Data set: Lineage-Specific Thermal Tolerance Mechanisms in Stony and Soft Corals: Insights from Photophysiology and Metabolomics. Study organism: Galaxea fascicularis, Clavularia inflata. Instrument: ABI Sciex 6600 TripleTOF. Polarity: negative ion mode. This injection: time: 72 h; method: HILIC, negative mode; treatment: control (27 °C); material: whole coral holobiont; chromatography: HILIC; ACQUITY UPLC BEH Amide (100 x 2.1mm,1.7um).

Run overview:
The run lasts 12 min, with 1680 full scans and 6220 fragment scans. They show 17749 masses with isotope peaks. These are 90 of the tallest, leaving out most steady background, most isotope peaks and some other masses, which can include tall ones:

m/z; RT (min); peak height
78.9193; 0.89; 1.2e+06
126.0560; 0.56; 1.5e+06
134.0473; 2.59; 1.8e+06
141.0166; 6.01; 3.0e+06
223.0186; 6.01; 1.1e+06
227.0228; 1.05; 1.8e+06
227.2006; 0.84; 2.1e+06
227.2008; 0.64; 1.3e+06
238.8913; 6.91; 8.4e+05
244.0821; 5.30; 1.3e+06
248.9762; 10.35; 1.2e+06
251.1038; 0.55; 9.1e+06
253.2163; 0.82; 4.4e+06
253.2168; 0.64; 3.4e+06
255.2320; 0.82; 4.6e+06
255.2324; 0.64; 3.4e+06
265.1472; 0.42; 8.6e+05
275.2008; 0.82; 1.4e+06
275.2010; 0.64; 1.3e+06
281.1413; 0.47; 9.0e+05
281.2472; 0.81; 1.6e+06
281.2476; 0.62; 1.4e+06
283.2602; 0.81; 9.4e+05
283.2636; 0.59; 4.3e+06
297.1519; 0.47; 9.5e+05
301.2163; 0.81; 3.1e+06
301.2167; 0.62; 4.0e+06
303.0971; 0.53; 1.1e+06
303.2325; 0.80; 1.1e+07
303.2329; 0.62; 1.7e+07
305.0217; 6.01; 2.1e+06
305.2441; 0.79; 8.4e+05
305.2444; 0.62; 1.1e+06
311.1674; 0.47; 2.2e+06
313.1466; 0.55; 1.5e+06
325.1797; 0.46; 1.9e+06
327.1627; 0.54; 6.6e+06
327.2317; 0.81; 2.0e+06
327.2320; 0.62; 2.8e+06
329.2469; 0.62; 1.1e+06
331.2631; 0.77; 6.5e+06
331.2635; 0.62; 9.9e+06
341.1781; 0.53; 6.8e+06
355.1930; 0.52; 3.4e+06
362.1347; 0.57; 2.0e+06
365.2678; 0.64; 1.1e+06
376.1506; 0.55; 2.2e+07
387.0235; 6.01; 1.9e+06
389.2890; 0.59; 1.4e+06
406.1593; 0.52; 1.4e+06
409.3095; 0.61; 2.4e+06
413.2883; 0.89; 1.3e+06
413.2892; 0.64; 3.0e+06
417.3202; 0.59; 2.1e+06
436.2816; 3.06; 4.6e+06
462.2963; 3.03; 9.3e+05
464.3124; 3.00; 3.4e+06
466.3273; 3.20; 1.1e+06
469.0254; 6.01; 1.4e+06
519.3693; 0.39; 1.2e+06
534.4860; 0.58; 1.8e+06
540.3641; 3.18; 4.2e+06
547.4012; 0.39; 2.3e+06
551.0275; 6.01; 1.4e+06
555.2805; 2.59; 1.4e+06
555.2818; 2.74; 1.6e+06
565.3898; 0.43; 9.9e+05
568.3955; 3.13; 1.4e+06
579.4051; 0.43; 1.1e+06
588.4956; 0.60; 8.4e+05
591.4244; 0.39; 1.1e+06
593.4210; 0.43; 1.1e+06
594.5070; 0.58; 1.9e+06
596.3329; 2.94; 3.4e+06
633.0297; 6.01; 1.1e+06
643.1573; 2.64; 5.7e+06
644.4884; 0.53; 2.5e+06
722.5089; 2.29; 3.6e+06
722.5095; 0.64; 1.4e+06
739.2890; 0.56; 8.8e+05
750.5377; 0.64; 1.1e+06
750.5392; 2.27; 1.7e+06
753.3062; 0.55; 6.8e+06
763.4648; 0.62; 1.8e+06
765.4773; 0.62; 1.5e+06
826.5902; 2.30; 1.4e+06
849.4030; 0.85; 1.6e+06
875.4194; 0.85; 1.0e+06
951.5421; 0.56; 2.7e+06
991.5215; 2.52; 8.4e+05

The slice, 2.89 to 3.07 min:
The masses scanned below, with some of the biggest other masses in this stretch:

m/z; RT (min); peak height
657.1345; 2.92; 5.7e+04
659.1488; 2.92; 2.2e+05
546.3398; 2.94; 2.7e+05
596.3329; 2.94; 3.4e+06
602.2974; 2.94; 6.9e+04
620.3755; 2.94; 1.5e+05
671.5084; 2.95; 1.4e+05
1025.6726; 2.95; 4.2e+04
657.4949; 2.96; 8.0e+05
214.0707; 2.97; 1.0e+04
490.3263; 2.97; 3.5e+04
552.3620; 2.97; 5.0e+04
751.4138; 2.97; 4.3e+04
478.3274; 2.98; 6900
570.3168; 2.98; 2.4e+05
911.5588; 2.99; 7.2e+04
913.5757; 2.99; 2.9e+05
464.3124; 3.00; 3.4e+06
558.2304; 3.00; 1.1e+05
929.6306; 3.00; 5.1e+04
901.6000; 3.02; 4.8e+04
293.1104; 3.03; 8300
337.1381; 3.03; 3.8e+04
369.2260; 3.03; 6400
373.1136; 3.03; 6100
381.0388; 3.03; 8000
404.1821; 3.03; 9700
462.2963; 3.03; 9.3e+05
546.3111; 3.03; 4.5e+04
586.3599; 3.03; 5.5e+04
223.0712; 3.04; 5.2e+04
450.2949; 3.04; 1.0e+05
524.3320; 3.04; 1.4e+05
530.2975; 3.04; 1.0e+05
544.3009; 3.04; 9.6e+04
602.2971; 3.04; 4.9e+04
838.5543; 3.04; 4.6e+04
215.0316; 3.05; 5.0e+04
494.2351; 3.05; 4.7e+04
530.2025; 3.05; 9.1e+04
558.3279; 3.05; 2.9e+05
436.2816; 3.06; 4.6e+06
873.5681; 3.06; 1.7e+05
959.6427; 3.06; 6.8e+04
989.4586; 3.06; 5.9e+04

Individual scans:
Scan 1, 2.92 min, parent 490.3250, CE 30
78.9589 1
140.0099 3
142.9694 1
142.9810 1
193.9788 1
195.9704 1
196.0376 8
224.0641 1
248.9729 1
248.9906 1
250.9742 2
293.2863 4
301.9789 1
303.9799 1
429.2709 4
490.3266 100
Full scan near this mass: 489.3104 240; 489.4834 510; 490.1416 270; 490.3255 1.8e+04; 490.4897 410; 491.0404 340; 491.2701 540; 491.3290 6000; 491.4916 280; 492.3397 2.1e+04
Tentatively the lipid LPE O-20:2 (C25H50NO6P, [M-H]-). This scan alone may not settle the call.

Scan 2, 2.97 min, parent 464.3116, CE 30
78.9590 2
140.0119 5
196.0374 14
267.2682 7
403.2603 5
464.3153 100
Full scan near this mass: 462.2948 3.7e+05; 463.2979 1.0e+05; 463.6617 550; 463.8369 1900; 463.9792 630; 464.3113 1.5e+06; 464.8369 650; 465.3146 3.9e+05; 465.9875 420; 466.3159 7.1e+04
The ion is C23H47NO6P-. Likely class: Glycerophospholipids. Possibly formed in the source.

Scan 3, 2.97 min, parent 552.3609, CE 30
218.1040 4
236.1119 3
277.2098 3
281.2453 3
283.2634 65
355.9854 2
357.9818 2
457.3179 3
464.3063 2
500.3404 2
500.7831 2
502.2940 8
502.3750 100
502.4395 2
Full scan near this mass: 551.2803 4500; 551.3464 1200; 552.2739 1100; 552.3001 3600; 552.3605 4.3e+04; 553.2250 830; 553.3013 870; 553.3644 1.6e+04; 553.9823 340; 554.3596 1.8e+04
Tentative formulas, best first: C27H55NO8P-, score 0.41.

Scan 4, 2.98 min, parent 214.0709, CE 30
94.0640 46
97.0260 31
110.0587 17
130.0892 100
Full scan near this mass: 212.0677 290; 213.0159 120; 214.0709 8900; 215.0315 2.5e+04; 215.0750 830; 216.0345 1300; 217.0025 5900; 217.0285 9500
Ion formula probably C9H12NO5-. This ion alone may not settle the call. Some main peaks are unassigned, so the spectrum may be mixed.

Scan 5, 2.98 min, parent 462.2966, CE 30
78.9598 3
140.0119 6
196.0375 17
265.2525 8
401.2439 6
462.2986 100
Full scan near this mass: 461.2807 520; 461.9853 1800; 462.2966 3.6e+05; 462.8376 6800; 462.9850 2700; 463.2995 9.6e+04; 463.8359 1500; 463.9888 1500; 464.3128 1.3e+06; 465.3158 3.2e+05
The ion is C23H45NO6P-. Likely class: Glycerophospholipids.

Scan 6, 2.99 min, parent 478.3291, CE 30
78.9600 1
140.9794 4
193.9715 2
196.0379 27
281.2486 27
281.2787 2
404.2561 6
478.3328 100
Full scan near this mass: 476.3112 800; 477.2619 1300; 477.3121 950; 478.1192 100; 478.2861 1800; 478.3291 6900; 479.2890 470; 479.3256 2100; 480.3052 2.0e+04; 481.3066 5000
Probably LPE O-19:1, C24H50NO6P, as [M-H]-.

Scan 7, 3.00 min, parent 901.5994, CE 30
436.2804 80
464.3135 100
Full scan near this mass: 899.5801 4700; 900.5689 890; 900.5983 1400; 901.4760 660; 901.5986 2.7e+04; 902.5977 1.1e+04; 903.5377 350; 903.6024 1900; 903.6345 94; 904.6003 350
The ion is C44H91N2O12P2-. Likely class: Glycerophospholipids. This ion alone may not settle the call.

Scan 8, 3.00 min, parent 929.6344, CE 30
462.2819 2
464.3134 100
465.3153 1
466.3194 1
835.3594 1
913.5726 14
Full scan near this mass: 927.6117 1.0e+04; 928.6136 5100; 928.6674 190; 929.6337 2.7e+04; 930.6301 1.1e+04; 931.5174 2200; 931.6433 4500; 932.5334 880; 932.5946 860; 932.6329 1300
Appears at about the same time as scan 2, and together they fit one molecule, C23H48NO6P, as [M-H]- there and [2M-H]- here. That would make the ion C46H95N2O12P2-.

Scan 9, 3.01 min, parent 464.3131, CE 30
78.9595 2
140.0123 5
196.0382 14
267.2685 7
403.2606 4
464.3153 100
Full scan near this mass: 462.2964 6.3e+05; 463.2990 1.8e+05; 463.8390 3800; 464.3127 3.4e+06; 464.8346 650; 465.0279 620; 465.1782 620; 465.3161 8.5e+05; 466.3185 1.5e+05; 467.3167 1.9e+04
Fragment formulas: 403.2606 C21H40O5P-, 267.2685 C18H35O-, 78.9595 O3P-. The ion is C23H47NO6P-. Likely class: Glycerophospholipids. Possibly formed in the source.

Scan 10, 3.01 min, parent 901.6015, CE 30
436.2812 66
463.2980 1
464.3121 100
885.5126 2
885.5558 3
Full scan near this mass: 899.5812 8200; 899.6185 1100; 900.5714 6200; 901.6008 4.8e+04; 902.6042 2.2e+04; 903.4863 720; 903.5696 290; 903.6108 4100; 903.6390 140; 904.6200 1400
The ion is C44H91N2O12P2-. Likely class: Glycerophospholipids. This ion alone may not settle the call.

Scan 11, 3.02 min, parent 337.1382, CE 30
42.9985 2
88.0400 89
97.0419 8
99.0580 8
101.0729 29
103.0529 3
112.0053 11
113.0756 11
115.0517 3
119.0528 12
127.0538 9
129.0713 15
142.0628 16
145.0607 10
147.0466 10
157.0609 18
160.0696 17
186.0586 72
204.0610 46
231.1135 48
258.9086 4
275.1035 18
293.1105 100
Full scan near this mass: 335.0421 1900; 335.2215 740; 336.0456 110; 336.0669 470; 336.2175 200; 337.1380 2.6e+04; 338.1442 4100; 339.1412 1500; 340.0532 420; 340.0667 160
Ion C16H21N2O6-, likely [M-H]- of C16H22N2O6; structure open. Likely class: Carboxylic acids and derivatives.
Structure candidates for C16H22N2O6 [M-H]-, most likely first:
- CC(NC(=O)C(NC(=O)C(O)Cc1ccccc1)C(C)O)C(=O)O (in silico) 0.19
- none of these 0.81

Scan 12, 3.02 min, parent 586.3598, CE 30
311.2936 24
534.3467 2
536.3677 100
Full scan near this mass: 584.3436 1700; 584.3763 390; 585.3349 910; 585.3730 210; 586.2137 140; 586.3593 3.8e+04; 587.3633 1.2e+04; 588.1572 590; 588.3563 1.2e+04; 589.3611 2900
Probably LPC 20:0, C28H58NO7P, as [M+Cl]-.

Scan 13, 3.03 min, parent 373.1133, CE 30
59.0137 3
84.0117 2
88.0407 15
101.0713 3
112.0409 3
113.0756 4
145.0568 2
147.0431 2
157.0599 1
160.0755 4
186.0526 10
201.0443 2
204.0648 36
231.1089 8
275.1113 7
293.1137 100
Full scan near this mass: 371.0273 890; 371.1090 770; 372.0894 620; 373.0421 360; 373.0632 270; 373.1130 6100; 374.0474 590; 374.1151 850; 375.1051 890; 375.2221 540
Elutes with scan 11, and the two masses fit one molecule, C16H22N2O6, as [M-H]- there and [M+Cl]- here. The ion is then C16H22ClN2O6-.

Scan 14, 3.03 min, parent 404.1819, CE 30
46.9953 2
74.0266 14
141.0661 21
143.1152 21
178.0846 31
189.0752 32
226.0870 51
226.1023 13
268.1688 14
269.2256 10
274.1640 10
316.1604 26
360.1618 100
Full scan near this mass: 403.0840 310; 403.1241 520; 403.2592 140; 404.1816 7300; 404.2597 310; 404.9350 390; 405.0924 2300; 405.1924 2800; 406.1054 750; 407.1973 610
Tentative formulas, best first: C17H30N3O6S-, score 0.09.

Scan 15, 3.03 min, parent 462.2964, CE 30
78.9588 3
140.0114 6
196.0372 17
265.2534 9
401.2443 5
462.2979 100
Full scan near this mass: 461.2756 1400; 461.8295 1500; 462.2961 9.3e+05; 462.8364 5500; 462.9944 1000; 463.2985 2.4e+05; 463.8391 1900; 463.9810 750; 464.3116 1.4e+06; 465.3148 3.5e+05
The ion is C23H45NO6P-. Likely class: Glycerophospholipids.

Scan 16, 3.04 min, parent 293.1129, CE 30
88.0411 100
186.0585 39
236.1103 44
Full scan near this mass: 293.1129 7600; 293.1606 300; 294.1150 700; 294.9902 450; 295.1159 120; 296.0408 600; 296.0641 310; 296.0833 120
Appears at about the same time as scan 11, whose fragments include this mass, so it may be a piece formed before the scan. Without that clue: Ion formula probably C14H17N2O5-.
Structure candidates for C14H18N2O5 [M-H]-, most likely first:
- Kelatorphan, CC(NC(=O)C(CC(=O)NO)Cc1ccccc1)C(=O)O 0.35
- none of these 0.65

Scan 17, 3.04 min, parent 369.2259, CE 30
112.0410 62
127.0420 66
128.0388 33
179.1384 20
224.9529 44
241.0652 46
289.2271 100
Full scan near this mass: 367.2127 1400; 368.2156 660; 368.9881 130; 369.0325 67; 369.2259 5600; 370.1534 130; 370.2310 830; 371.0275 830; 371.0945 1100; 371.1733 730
Ion formula probably C20H33O6-. This scan alone may not settle the call. Some main peaks are unassigned, so the spectrum may be mixed.

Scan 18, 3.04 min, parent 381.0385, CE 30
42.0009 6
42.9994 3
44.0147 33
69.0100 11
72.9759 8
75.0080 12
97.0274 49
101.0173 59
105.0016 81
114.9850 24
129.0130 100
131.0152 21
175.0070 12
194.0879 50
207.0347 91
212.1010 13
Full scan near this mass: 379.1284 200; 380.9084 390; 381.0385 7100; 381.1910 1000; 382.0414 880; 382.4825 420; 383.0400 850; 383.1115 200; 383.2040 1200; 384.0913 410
Small ions: 75.0080 C2H3O3-, 69.0100 C2HN2O-.

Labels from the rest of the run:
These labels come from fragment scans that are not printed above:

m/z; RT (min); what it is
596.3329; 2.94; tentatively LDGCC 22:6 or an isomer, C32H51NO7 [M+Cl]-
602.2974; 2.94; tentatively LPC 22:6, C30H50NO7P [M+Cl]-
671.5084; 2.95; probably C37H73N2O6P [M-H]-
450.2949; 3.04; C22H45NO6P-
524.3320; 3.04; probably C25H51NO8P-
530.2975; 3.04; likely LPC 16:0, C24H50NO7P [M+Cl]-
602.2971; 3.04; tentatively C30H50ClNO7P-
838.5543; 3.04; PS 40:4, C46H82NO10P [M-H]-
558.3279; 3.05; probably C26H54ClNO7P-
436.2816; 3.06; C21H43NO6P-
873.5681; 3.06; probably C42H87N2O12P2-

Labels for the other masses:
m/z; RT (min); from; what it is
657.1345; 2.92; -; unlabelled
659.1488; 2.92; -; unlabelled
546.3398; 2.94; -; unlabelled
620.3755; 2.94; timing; probably [M+CH3COO]- of the molecule that gives 596.3329 (tentatively LDGCC 22:6 or an isomer)
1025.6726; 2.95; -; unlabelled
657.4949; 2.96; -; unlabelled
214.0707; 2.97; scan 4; tentatively C9H12NO5- (the spectrum may be mixed)
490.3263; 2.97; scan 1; tentatively LPE O-20:2, C25H50NO6P [M-H]-
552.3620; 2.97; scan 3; unlabelled
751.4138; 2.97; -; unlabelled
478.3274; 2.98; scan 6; likely LPE O-19:1, C24H50NO6P [M-H]-
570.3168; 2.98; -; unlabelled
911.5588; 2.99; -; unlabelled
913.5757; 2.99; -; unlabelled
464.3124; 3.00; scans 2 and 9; C23H47NO6P-, which with 546.3111 and 929.6306 fits [M-H]- of C23H48NO6P
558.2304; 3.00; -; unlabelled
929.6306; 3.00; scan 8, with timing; probably [2M-H]- of the molecule that gives 464.3124 (C23H48NO6P)
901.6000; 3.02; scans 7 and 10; probably C44H91N2O12P2-
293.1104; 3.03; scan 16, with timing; C14H17N2O5-, probably an in-source fragment of the molecule that gives 337.1381 (C16H22N2O6)
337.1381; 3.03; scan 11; probably C16H22N2O6 [M-H]-
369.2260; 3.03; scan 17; tentatively C20H33O6- (the spectrum may be mixed)
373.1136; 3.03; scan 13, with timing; probably [M+Cl]- of the molecule that gives 337.1381 (C16H22N2O6)
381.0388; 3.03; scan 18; unlabelled
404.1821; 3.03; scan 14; unlabelled
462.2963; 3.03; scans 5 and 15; C23H45NO6P-
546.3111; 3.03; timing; probably [M-H+CH3COONa]- of the molecule that gives 464.3124 (C23H48NO6P)
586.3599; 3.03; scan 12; likely LPC 20:0, C28H58NO7P [M+Cl]-
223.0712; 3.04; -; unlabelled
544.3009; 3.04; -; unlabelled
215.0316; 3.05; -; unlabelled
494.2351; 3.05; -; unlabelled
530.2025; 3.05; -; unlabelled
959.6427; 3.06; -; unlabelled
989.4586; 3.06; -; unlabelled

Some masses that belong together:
- At 2.94 min, 2 masses probably come from one molecule, tentatively LDGCC 22:6 or an isomer (C32H51NO7): 596.3329 [M+Cl]- and 620.3755 [M+CH3COO]-.
- At 3.00 min, 3 masses probably come from one molecule, C23H48NO6P: 464.3124 [M-H]-, 546.3111 [M-H+CH3COONa]- and 929.6306 [2M-H]-.
- At 3.03 min, 3 masses probably come from one molecule, C16H22N2O6: 337.1381 [M-H]-, 373.1136 [M+Cl]- and 293.1104 fragment.